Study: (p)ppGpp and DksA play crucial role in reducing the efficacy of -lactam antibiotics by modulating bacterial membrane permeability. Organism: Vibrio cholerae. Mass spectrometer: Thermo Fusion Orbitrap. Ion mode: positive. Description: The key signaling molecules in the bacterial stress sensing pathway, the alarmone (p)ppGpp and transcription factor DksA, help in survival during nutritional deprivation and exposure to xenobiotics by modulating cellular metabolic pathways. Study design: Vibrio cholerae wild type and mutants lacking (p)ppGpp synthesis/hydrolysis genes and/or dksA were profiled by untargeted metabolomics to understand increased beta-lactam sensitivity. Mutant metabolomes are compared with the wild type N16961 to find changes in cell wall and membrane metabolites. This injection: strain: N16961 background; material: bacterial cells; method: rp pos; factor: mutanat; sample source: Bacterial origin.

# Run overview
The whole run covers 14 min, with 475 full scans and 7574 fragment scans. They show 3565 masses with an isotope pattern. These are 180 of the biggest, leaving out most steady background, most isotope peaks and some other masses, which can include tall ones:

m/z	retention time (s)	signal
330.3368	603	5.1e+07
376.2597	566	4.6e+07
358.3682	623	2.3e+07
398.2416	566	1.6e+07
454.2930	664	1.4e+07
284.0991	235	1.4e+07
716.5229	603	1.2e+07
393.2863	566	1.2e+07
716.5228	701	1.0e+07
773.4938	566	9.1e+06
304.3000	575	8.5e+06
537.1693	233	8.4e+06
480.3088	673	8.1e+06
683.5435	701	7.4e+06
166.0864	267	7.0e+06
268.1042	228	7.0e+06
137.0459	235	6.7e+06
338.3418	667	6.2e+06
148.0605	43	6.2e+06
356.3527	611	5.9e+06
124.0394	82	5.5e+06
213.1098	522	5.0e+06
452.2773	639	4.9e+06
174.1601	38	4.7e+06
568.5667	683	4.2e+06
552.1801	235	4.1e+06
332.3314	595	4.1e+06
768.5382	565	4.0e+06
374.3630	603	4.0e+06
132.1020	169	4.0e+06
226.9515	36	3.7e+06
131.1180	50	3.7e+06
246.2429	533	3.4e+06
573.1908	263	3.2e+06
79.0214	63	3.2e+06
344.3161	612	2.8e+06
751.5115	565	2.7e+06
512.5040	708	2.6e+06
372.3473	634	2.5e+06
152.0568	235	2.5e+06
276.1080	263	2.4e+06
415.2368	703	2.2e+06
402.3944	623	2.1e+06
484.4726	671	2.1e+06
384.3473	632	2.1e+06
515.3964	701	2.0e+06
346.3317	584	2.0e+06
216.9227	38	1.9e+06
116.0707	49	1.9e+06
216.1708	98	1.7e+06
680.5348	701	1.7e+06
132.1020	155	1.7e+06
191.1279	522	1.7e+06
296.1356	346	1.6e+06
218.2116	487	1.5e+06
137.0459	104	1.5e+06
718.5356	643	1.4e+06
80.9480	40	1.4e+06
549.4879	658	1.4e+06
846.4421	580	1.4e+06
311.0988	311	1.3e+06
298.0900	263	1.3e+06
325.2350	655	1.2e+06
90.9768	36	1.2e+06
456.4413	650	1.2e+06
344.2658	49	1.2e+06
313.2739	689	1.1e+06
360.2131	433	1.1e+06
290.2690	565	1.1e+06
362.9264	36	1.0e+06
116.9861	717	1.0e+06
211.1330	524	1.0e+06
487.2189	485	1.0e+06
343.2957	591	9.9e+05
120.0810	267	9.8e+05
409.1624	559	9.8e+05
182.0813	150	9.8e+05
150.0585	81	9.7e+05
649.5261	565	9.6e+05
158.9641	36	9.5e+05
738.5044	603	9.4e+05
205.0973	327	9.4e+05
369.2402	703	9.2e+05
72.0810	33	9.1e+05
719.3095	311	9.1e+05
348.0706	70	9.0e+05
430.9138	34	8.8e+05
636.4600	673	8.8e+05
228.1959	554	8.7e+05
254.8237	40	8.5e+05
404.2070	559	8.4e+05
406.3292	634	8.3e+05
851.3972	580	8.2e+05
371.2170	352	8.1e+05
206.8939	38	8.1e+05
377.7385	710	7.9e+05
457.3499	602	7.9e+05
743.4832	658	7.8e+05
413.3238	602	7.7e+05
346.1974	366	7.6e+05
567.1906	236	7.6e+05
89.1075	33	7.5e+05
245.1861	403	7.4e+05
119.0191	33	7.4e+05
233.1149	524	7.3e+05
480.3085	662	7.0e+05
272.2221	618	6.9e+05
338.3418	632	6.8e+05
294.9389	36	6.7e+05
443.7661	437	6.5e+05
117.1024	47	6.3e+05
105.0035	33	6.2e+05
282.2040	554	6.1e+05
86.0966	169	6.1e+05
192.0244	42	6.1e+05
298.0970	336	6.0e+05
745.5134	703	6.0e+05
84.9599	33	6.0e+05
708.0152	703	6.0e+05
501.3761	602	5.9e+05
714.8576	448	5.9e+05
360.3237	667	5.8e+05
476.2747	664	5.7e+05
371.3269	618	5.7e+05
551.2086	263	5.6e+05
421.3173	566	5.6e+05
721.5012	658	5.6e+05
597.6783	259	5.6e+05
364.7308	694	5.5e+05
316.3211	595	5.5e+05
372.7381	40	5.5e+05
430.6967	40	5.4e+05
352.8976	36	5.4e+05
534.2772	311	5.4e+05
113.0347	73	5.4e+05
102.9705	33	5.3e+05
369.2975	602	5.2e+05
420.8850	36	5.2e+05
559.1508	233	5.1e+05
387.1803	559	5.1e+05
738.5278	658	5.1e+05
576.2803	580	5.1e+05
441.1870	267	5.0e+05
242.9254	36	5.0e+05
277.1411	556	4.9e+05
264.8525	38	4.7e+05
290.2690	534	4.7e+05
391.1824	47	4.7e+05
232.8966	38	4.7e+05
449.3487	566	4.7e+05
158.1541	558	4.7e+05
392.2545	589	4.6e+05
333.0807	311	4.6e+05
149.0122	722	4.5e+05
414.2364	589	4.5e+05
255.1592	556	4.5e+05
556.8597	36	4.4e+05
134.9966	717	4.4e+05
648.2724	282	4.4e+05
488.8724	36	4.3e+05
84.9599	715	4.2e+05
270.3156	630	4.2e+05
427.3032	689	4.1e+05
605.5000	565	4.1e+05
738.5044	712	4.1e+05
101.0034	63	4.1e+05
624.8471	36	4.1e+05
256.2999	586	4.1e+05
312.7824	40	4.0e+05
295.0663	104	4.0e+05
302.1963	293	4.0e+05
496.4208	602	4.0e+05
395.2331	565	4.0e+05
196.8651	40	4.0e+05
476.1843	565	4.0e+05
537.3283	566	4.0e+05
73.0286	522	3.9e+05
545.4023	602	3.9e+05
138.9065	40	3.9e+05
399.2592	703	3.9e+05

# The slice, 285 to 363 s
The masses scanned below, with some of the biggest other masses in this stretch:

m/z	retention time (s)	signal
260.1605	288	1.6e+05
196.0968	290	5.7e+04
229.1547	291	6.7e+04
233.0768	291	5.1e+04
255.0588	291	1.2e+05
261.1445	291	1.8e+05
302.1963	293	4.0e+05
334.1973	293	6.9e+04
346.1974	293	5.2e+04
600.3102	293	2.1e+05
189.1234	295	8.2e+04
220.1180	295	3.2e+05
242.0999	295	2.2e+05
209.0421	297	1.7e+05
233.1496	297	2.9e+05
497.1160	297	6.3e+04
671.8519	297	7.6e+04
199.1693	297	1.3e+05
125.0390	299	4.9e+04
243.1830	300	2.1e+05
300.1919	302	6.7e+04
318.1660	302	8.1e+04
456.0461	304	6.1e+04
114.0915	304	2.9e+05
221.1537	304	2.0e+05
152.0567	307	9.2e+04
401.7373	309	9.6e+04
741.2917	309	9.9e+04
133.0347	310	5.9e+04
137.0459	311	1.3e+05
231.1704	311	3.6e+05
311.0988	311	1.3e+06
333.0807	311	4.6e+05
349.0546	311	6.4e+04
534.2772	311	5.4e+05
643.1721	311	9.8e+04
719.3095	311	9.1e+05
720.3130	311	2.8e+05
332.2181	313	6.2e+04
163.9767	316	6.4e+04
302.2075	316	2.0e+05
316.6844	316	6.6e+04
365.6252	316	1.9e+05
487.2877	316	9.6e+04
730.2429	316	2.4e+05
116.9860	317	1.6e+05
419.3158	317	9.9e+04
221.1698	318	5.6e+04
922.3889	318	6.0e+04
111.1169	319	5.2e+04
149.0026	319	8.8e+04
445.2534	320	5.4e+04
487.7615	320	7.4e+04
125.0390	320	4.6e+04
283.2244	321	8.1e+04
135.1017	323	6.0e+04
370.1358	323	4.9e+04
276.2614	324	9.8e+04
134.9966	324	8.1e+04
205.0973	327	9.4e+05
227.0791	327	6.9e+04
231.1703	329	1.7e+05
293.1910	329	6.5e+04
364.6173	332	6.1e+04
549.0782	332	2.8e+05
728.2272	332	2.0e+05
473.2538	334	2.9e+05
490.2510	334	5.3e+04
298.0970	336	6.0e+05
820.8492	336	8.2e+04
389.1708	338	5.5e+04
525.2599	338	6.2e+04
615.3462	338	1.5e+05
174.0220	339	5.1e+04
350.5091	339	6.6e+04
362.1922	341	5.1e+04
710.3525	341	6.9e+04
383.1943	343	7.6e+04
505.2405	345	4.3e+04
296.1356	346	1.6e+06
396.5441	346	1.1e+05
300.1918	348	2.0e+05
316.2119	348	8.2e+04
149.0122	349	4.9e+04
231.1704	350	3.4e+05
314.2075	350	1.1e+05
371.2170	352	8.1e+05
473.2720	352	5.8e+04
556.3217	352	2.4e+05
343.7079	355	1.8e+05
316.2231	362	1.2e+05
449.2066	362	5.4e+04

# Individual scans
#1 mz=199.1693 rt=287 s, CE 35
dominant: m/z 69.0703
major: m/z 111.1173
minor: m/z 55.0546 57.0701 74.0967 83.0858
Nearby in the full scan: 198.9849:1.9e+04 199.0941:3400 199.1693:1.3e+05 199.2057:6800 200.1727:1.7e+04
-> Ion formula C12H23O2+; adduct and structure open. Estimated probability 1.00.
Annotated peaks:
  111.1173 C8H15+ (C4H8O2 lost)
  83.0858 C6H11+ (C6H12O2 lost)
  69.0703 C5H9+ (C7H14O2 lost)
  57.0701 C4H9+ (C8H14O2 lost)
  55.0546 C4H7+ (C8H16O2 lost)

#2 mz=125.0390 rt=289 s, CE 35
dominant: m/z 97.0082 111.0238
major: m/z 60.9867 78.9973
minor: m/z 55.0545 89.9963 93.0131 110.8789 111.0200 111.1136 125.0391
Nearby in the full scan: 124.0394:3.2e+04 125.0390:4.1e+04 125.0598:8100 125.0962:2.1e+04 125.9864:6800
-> Likely aluminium adduct ion: AlC2H10O4+. This scan alone may not settle the call. Estimated probability 0.84.

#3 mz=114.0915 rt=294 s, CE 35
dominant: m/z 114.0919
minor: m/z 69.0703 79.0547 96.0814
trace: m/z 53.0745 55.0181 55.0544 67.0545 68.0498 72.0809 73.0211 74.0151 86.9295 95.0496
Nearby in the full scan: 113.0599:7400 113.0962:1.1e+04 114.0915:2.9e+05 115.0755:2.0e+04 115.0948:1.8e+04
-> Ion formula C6H12NO+; adduct and structure open. Estimated probability 1.00.
Annotated peaks:
  114.0919 C6H12NO+ precursor
  96.0814 C6H10N+ (H2O lost)
  79.0547 C6H7+ (H2O + NH3 lost)
  72.0809 C4H10N+ (C2H2O lost)
  69.0703 C5H9+ (CH3NO lost)
  68.0498 C4H6N+ (C2H6O lost)
  67.0545 C5H7+ (CH5NO lost)
  55.0544 C4H7+ (C2H5NO lost)
  55.0181 C3H3O+ (C3H9N lost)

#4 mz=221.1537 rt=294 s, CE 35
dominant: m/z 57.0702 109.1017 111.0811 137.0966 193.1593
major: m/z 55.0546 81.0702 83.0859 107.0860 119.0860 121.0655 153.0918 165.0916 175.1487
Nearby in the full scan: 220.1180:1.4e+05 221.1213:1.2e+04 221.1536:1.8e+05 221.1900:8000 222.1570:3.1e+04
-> Ion formula C14H21O2+; adduct and structure open. Estimated probability 1.00.
Annotated peaks:
  193.1593 C13H21O+ (CO lost)
  175.1487 C13H19+ (CH2O2 lost)
  165.0916 C10H13O2+ (C4H8 lost)
  153.0918 C9H13O2+ (C5H8 lost)
  137.0966 C9H13O+ (C5H8O lost)
  121.0655 C8H9O+ (C6H12O lost)
  119.0860 C9H11+ (C5H10O2 lost)
  111.0811 C7H11O+ (C7H10O lost)
  109.1017 C8H13+ (C6H8O2 lost)
  107.0860 C8H11+ (C6H10O2 lost)
  83.0859 C6H11+ (C8H10O2 lost)
  81.0702 C6H9+ (C8H12O2 lost)
  57.0702 C4H9+ (C10H12O2 lost)
  55.0546 C4H7+ (C10H14O2 lost)

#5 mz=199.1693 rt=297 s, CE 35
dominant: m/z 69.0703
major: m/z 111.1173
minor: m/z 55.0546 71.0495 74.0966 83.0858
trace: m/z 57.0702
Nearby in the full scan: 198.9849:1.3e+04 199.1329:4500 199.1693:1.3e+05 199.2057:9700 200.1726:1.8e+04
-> Ion formula C12H23O2+; adduct and structure open. Estimated probability 1.00.
Annotated peaks:
  111.1173 C8H15+ (C4H8O2 lost)
  83.0858 C6H11+ (C6H12O2 lost)
  71.0495 C4H7O+ (C8H16O lost)
  69.0703 C5H9+ (C7H14O2 lost)
  57.0702 C4H9+ (C8H14O2 lost)
  55.0546 C4H7+ (C8H16O2 lost)

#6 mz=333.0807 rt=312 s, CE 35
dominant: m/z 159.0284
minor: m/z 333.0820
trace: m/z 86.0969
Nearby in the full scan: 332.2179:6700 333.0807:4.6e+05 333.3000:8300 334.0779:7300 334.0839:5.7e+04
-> Likely formula C12H14N4O6 ([M+Na]+, ion C12H14N4NaO6+). Estimated probability 0.97.
Annotated peaks:
  333.0820 C12H14N4NaO6+ precursor
  159.0284 C5H4N4NaO+ (C7H10O5 lost)

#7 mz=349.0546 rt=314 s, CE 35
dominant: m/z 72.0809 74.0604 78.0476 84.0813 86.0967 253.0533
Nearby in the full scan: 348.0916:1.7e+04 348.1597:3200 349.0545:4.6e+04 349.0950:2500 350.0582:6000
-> Appears at about the same time as scan 6, and the two masses fit one molecule, C12H14N4O6, as [M+Na]+ there and [M+K]+ here. That would make the ion C12H14KN4O6+.
Annotated peaks:
  84.0813 C5H10N+
  78.0476 C6H6+•
  74.0604 C3H8NO+
  72.0809 C4H10N+

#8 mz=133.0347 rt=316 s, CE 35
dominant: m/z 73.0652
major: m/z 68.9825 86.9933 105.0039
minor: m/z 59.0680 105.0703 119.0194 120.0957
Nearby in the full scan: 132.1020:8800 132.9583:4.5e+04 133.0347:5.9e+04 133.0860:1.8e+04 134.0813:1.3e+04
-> Likely magnesium adduct ion: MgC3H9O4+. Estimated probability 0.97. The spectrum may be mixed.

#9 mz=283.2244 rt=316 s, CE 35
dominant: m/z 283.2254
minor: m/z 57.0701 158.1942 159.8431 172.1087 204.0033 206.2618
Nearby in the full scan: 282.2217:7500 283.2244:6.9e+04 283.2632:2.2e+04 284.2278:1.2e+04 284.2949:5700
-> Ion formula C15H32NaO3+; adduct and structure open. This ion alone may not settle the call.

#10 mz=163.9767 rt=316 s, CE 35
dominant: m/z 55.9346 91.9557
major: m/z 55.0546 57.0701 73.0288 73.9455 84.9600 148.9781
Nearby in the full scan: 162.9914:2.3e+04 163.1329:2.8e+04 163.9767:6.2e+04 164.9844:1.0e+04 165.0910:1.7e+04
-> Likely inorganic or metal-containing ion. Estimated probability 0.80.

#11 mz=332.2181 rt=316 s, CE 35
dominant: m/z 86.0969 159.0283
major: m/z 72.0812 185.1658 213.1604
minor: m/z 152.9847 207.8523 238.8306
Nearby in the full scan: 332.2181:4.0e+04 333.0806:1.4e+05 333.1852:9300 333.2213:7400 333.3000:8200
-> Likely formula C15H29N3O5 ([M+H]+, ion C15H30N3O5+). Estimated probability 0.95.
Annotated peaks:
  213.1604 C11H21N2O2+ (C4H9NO3 lost)
  185.1658 C10H21N2O+ (C5H9NO4 lost)
  159.0283 C4H5N3O4+•
  86.0969 C5H12N+
  72.0812 C4H10N+

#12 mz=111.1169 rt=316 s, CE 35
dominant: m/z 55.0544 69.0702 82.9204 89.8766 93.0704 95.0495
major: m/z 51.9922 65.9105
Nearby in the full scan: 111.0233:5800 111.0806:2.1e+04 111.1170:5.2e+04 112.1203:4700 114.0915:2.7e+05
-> Ion formula C8H15+; adduct and structure open. Some main peaks are unassigned, so the spectrum may be mixed.

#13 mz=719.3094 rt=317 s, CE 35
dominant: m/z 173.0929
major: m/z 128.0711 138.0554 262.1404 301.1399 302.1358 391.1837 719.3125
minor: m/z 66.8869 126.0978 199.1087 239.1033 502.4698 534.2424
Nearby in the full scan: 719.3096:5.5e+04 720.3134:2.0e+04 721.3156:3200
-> Likely formula C29H46N6O15 ([M+H]+, ion C29H47N6O15+). Estimated probability 0.79. Class: Carboxylic acids and derivatives.
Annotated peaks:
  719.3125 C29H47N6O15+ precursor
  302.1358 C12H20N3O6+
  301.1399 C13H21N2O6+
  262.1404 C10H20N3O5+
  239.1033 C11H15N2O4+
  199.1087 C9H15N2O3+
  173.0929 C7H13N2O3+
  138.0554 C7H8NO2+
  128.0711 C6H10NO2+
Candidates, with the chance of each:
  0.06 CC(=O)NC1C(O)OC(CO)C(O)C1OC(C)C(=O)NC(C)C(=O)NC(CCC(=O)NC(CCCC(N)C(=O)O)C(=O)NC(C)C(=O)O)C(=O)O as [M+H-H2O]+
  0.06 CC(=O)NC1C2OCC(O2)C(O)C1OC(C)C(=O)NC(C)C(=O)NC(CCC(=O)NC(CCCC(N)C(=O)O)C(=O)NC(C)C(=O)O)C(=O)O as [M+H]+ (in silico)
  0.03 CC(=O)NC1C2OCC(O2)C(O)C1OC(C)C(=O)NC(C)C(=O)NC(CCC(=O)O)C(=O)NC(CCCC(N)C(=O)O)C(=O)NC(C)C(=O)O as [M+H]+
  0.85 not listed

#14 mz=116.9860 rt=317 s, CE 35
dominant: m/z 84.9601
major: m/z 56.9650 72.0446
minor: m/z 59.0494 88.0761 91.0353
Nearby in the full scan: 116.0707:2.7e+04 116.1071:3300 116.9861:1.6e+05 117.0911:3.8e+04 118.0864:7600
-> Likely inorganic or metal-containing ion. This scan alone may not settle the call. Estimated probability 0.78.

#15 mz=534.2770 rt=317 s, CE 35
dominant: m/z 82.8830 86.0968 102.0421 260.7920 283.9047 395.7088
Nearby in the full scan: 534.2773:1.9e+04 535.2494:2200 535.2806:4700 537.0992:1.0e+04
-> Ion formula C22H40N5O10+; adduct and structure open. This scan alone may not settle the call. Some main peaks are unassigned, so the spectrum may be mixed.

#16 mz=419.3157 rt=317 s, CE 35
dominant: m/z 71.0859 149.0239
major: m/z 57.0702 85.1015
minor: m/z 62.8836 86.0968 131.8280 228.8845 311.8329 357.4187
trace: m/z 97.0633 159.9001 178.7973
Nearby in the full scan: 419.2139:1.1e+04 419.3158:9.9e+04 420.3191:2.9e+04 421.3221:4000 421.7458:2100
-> Ranked ion formulas (unconfirmed): C26H43O4+ 0.85. The first would be C26H42O4 as [M+H]+. If C26H43O4+: assigned ions: 149.0239 C8H5O3+, 85.1015 C6H13+, 71.0859 C5H11+, 57.0702 C4H9+. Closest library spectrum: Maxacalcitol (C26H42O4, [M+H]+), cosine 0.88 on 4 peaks; too weak to name it.

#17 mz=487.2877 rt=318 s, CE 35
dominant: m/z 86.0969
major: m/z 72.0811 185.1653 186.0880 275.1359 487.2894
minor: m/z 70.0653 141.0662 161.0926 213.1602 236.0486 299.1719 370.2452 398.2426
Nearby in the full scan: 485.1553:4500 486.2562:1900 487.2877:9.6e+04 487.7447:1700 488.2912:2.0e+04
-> Likely formula C21H38N6O7 ([M+H]+, ion C21H39N6O7+). Estimated probability 0.98. Class: Polypeptides.
Annotated peaks:
  487.2894 C21H39N6O7+ precursor
  398.2426 C18H32N5O5+ (C3H7NO2 lost)
  299.1719 C13H23N4O4+ (C8H16N2O3 lost)
  275.1359 C10H19N4O5+
  213.1602 C11H21N2O2+
  186.0880 C7H12N3O3+
  185.1653 C10H21N2O+
  161.0926 C6H13N2O3+
  141.0662 C6H9N2O2+
  86.0969 C5H12N+
  72.0811 C4H10N+
  70.0653 C4H8N+

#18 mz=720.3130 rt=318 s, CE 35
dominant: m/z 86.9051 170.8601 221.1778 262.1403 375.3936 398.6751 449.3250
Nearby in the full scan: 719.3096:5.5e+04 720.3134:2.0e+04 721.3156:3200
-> Ion formula probably C29H47N6O15+. The selected precursor is its M+1 isotope peak.

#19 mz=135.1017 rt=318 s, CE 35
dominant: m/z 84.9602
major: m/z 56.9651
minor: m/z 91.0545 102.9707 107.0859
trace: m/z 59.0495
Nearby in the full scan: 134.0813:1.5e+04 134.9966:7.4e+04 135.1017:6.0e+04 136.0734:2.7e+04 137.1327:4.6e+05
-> Ion formula probably C6H15O3+. Some main peaks are unassigned, so the spectrum may be mixed. The spectrum may be mixed.

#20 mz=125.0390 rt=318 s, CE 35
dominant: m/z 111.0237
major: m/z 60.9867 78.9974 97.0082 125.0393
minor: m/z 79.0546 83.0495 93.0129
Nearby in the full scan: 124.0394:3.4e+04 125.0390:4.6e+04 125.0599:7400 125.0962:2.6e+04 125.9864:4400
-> Likely aluminium adduct ion: AlC2H10O4+. Estimated probability 0.86.

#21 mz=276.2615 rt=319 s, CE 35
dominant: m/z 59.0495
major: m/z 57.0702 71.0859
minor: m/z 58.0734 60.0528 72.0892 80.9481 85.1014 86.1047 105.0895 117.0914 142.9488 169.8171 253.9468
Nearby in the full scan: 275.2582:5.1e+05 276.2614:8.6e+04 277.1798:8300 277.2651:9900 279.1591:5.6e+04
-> Likely formula C16H34O3 ([M+H]+, ion C16H35O3+). The selected precursor is its M+1 isotope peak. Estimated probability 0.92.

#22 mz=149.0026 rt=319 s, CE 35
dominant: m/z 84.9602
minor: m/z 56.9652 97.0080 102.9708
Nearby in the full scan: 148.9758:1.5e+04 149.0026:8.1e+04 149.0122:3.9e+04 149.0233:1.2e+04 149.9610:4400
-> Likely calcium adduct ion: CaC5H5N2O+. Estimated probability 0.70.

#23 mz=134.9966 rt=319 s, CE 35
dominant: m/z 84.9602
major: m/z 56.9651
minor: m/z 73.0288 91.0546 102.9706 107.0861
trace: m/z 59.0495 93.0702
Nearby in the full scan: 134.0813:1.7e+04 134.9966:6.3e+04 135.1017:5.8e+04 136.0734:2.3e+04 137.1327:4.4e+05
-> Likely calcium adduct ion: CaC2H7O4+. Estimated probability 0.78. The spectrum may be mixed.

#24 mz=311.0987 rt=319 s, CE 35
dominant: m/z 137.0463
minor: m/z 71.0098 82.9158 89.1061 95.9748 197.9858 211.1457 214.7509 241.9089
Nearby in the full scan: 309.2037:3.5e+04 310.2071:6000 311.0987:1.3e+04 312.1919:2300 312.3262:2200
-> Comes out with scan 6, and together they fit one molecule, C12H14N4O6, as [M+Na]+ there and [M+H]+ here. So this ion is probably C12H15N4O6+.

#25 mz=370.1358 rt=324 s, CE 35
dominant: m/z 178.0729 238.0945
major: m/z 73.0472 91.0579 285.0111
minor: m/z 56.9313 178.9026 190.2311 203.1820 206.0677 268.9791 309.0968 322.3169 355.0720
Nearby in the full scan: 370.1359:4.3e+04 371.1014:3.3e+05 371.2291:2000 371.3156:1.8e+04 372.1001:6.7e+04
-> Ion formula probably C14H20N5O7+. Estimated probability 0.64.
Annotated peaks:
  238.0945 C9H12N5O3+ (C5H8O4 lost)
  178.0729 C7H8N5O+ (C7H12O6 lost)
Candidates for C14H19N5O7 [M+H]+, with the chance of each:
  0.10 N2-(1-Methoxycarbonylethyl)guanosine, COC(=O)C(C)Nc1nc2c(ncn2C2OC(CO)C(O)C2O)c(=O)[nH]1
  0.90 not listed

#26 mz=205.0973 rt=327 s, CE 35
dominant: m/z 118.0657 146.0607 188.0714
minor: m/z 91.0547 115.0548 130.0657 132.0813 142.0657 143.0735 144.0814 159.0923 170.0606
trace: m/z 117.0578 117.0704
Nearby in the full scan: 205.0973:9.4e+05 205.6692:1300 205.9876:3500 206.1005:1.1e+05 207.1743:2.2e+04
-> Level 2: Tryptophan | C11H12N2O2 | [M+H]+ | NC(Cc1c[nH]c2ccccc12)C(=O)O.
Annotated peaks:
  188.0714 C11H10NO2+ (NH3 lost)
  170.0606 C11H8NO+ (H2O + NH3 lost)
  159.0923 C10H11N2+ tryptophan immonium
  146.0607 C9H8NO+ (C2H5NO lost)
  144.0814 C10H10N+ (CH3NO2 lost)
  143.0735 C10H9N+•
  142.0657 C10H8N+ (CH5NO2 lost)
  132.0813 C9H10N+ from *Cc1c[nH]c2ccccc12
  130.0657 C9H8N+ indolylmethyl (quinolinium)
  118.0657 C8H8N+ from *c1c[nH]c2ccccc12
  117.0704 C9H9+ (C2H4N2O2 lost)
  115.0548 C9H7+ (C2H6N2O2 lost)
  91.0547 C7H7+ (C4H6N2O2 lost)

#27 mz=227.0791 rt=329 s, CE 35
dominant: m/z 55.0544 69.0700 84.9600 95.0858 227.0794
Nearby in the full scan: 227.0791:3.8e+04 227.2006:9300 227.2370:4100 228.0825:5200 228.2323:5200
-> Appears at about the same time as scan 26, and the two masses fit one molecule, C11H12N2O2, as [M+H]+ there and [M+Na]+ here. [M+Na]+ of C11H12N2O2, probably Tryptophan, NC(Cc1c[nH]c2ccccc12)C(=O)O. This ion alone may not settle the call. Estimated probability 0.78.
Annotated peaks:
  227.0794 C11H12N2NaO2+ precursor
  95.0858 C7H11+ (C4HN2NaO2 lost)
  69.0700 C5H9+ (C6H3N2NaO2 lost)
  55.0544 C4H7+ (C7H5N2NaO2 lost)

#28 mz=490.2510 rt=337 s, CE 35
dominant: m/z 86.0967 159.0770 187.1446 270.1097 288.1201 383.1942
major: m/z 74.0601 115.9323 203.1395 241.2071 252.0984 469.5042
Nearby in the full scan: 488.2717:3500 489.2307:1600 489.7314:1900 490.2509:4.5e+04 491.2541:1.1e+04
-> Ion formula probably C20H36N5O9+. Estimated probability 0.75.
Annotated peaks:
  383.1942 C17H27N4O6+ (C3H9NO3 lost)
  288.1201 C11H18N3O6+
  270.1097 C11H16N3O5+
  252.0984 C11H14N3O4+
  203.1395 C9H19N2O3+
  187.1446 C9H19N2O2+
  159.0770 C6H11N2O3+
  86.0967 C5H12N+
  74.0601 C3H8NO+
Candidates for C20H35N5O9 [M+H]+, with the chance of each:
  0.05 CC(C)CC(NC(=O)C(CCC(=O)O)NC(=O)CNC(=O)C(N)C(C)O)C(=O)NC(C)C(=O)O (in silico)
  0.04 CCC(C)C(NC(=O)C(C)NC(=O)C(CC(=O)O)NC(=O)C(N)C(C)O)C(=O)NC(C)C(=O)O (in silico)
  0.03 CCC(C)C(NC(=O)C(C)NC(=O)C(CC(=O)O)NC(=O)C(C)NC(=O)C(N)C(C)O)C(=O)O (in silico)
  0.88 not listed

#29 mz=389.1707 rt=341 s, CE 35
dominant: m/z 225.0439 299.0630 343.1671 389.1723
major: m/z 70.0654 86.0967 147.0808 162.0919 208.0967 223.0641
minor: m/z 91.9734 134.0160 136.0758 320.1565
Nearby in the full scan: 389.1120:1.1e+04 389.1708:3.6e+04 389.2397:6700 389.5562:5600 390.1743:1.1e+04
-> Losses from the precursor: CH2O2 to 343.1671. Small ions: 86.0967 C5H12N+, 70.0654 C4H8N+. Formula: undetermined. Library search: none.

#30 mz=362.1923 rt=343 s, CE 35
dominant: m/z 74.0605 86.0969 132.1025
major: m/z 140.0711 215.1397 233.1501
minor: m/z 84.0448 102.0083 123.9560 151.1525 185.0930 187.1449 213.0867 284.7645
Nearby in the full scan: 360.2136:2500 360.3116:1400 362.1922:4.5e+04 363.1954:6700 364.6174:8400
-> Likely formula C15H27N3O7 ([M+H]+, ion C15H28N3O7+). Estimated probability 0.94. Class: Carboxylic acids and derivatives.
Annotated peaks:
  233.1501 C10H21N2O4+ (C5H7NO3 lost)
  215.1397 C10H19N2O3+ (C5H9NO4 lost)
  187.1449 C9H19N2O2+ (C6H9NO5 lost)
  185.0930 C8H13N2O3+ (C7H15NO4 lost)
  140.0711 C7H10NO2+
  132.1025 C6H14NO2+
  86.0969 C5H12N+
  84.0448 C4H6NO+
  74.0605 C3H8NO+

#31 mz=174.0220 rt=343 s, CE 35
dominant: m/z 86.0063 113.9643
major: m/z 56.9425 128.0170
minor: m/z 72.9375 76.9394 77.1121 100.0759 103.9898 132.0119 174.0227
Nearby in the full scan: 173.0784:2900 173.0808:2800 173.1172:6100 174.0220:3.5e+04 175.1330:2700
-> Ion formula C6H8NO3S+; adduct and structure open. Estimated probability 1.00.
Annotated peaks:
  174.0227 C6H8NO3S+ precursor
  132.0119 C4H6NO2S+ (C2H2O lost)
  128.0170 C5H6NOS+ (CH2O2 lost)
  113.9643 C3NO2S+ (C3H8O lost)
  86.0063 C3H4NS+ (C3H4O3 lost)
Candidates for C6H7NO3S [M+H]+, with the chance of each:
  0.16 CC(=O)C1=NC(C(=O)O)CS1 (in silico)
  0.10 7-oxo-4-thia-1-azabicyclo[3.2.0]heptane-2-carboxylic acid, O=C(O)C1CSC2CC(=O)N21
  0.04 7-oxo-3-thia-1-azabicyclo[3.2.0]heptane-2-carboxylic acid, O=C(O)C1SCC2CC(=O)N21
  0.70 not listed

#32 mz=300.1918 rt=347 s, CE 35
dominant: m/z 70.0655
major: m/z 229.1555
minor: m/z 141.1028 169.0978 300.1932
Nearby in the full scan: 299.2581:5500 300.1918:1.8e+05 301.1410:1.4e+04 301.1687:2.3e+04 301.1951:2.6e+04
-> Likely formula C14H25N3O4 ([M+H]+, ion C14H26N3O4+). Estimated probability 1.00.
Annotated peaks:
  300.1932 C14H26N3O4+ precursor
  229.1555 C11H21N2O3+ (C3H5NO lost)
  169.0978 C8H13N2O2+ (C6H13NO2 lost)
  141.1028 C7H13N2O+ (C7H13NO3 lost)
  70.0655 C4H8N+
Candidates for C14H25N3O4 [M+H]+, with the chance of each:
  0.48 Ala-Pro-Ile, CCC(C)C(NC(=O)C1CCCN1C(=O)C(C)N)C(=O)O
  0.12 Ala-Pro-Leu, CC(C)CC(NC(=O)C1CCCN1C(=O)C(C)N)C(=O)O
  0.40 not listed

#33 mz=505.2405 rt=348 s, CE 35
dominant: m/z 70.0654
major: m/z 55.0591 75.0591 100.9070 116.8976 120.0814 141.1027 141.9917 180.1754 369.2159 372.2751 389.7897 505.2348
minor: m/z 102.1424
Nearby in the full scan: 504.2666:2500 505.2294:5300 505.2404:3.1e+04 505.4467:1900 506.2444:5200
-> Small ions: 141.1027 C7H13N2O+, 120.0814 C8H10N+, 70.0654 C4H8N+. Ranked ion formulas (unconfirmed): C23H41N2O6S2+ 0.11. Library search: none.

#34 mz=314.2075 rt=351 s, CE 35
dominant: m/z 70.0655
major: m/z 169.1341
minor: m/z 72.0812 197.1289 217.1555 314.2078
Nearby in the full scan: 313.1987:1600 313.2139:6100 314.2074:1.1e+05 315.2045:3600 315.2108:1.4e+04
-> [M+H]+ of C15H27N3O4; probably Pro-Val-Val, CC(C)C(NC(=O)C(NC(=O)C1CCCN1)C(C)C)C(=O)O or a near isomer. Estimated probability 0.75.
Annotated peaks:
  314.2078 C15H28N3O4+ precursor
  217.1555 C10H21N2O3+ (C5H7NO lost)
  197.1289 C10H17N2O2+ (C5H11NO2 lost)
  169.1341 C9H17N2O+ (C6H11NO3 lost)
  72.0812 C4H10N+
  70.0655 C4H8N+

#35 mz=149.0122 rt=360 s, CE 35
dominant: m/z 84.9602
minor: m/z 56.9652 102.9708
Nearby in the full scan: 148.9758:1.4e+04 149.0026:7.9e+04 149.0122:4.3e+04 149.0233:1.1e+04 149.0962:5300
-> Likely calcium adduct ion: CaC3H9O4+. Estimated probability 0.96. The spectrum may be mixed.

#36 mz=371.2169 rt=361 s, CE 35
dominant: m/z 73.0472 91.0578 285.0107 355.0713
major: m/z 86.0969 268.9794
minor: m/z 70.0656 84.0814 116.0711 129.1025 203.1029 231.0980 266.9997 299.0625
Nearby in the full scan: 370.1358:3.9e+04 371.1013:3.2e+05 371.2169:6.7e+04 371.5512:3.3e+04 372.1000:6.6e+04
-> Likely siloxane background ion. Estimated probability 0.95. The spectrum may be mixed.

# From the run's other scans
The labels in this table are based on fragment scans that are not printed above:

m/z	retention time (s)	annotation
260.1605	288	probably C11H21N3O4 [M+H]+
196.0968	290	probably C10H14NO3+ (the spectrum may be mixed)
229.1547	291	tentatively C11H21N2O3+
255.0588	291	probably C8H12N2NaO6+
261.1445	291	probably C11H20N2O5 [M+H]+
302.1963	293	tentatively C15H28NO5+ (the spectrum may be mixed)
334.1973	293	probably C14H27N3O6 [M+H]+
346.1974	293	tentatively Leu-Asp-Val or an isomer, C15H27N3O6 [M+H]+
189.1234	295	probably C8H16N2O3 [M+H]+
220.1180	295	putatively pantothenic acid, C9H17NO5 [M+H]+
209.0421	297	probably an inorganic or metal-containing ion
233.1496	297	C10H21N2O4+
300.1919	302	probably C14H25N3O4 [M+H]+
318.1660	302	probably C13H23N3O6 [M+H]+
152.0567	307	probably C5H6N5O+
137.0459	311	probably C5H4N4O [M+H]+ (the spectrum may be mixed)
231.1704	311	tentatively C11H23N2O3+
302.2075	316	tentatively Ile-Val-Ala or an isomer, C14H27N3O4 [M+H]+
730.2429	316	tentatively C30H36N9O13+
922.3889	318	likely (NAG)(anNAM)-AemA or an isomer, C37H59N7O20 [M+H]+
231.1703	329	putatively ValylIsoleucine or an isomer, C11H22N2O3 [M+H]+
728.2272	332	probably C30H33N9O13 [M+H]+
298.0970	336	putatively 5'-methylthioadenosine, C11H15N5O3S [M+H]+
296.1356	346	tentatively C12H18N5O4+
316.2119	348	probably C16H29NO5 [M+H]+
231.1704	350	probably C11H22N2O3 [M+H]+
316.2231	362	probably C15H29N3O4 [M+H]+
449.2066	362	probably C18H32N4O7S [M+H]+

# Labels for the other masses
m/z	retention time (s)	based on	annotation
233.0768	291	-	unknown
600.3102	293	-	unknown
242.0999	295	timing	probably [M+Na]+ of the molecule that gives 220.1180 (putatively pantothenic acid)
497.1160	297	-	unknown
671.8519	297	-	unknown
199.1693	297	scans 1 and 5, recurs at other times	C12H23O2+ (perhaps background, or a peak's tail)
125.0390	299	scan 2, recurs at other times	probably an aluminium adduct ion (perhaps background, or a peak's tail)
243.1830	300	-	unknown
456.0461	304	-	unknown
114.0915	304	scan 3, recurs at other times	C6H12NO+ (perhaps background, or a peak's tail)
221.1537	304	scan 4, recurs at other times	C14H21O2+ (perhaps background, or a peak's tail)
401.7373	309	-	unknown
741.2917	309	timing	probably [M+Na]+ of the molecule that gives 719.3095 (C29H46N6O15)
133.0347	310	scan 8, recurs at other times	probably a magnesium adduct ion (perhaps background, or a peak's tail)
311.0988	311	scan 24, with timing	probably [M+H]+ of the molecule that gives 333.0807 (C12H14N4O6)
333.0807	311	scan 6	probably C12H14N4O6 [M+Na]+
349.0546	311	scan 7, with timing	probably [M+K]+ of the molecule that gives 333.0807 (C12H14N4O6)
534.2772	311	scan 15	probably C22H40N5O10+ (the spectrum may be mixed)
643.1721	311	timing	probably [2M+Na]+ of the molecule that gives 333.0807 (C12H14N4O6)
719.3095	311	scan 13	probably C29H46N6O15 [M+H]+
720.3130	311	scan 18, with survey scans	probably an isotope peak of 719.3095
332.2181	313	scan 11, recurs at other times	probably C15H29N3O5 [M+H]+ (perhaps background, or a peak's tail)
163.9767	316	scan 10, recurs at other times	probably an inorganic or metal-containing ion (perhaps background, or a peak's tail)
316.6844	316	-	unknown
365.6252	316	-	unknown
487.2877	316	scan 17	probably C21H38N6O7 [M+H]+
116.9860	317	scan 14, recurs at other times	probably an inorganic or metal-containing ion (perhaps background, or a peak's tail)
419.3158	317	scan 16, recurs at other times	unknown (perhaps background, or a peak's tail)
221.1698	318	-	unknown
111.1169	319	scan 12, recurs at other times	probably C8H15+ (the spectrum may be mixed) (perhaps background, or a peak's tail)
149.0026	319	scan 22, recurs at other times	probably a calcium adduct ion (perhaps background, or a peak's tail)
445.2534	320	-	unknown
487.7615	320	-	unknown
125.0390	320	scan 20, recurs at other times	probably an aluminium adduct ion (perhaps background, or a peak's tail)
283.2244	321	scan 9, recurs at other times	probably C15H32NaO3+ (perhaps background, or a peak's tail)
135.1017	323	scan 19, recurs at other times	tentatively C6H15O3+ (the spectrum may be mixed) (perhaps background, or a peak's tail)
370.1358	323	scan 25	tentatively C14H20N5O7+
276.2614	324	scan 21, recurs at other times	perhaps an isotope peak of C16H35O3+ (perhaps background, or a peak's tail)
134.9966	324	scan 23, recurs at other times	probably a calcium adduct ion (perhaps background, or a peak's tail)
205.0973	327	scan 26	putatively Tryptophan, C11H12N2O2 [M+H]+
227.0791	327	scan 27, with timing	probably [M+Na]+ of the molecule that gives 205.0973 (putatively Tryptophan)
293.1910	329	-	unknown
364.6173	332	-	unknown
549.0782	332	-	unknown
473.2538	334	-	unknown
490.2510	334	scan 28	tentatively C20H36N5O9+
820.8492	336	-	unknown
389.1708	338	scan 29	unknown
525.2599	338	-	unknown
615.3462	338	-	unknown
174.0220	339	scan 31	C6H8NO3S+
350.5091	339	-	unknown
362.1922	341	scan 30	probably C15H27N3O7 [M+H]+
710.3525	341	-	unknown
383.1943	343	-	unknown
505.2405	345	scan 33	unknown
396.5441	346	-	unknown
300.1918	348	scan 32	probably C14H25N3O4 [M+H]+
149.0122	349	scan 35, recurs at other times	probably a calcium adduct ion (perhaps background, or a peak's tail)
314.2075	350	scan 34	likely Pro-Val-Val or an isomer, C15H27N3O4 [M+H]+
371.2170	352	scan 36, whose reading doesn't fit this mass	unknown
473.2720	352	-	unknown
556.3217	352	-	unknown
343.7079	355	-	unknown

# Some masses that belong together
- At 295 s, 2 masses probably come from one molecule, putatively pantothenic acid (C9H17NO5): 220.1180 [M+H]+ and 242.0999 [M+Na]+.
- At 311 s, 2 masses probably come from one molecule, C29H46N6O15: 719.3095 [M+H]+ and 741.2917 [M+Na]+.
- At 311 s, 4 masses probably come from one molecule, C12H14N4O6: 333.0807 [M+Na]+, 311.0988 [M+H]+, 349.0546 [M+K]+ and 643.1721 [2M+Na]+.
- At 327 s, 2 masses probably come from one molecule, putatively Tryptophan (C11H12N2O2): 205.0973 [M+H]+ and 227.0791 [M+Na]+.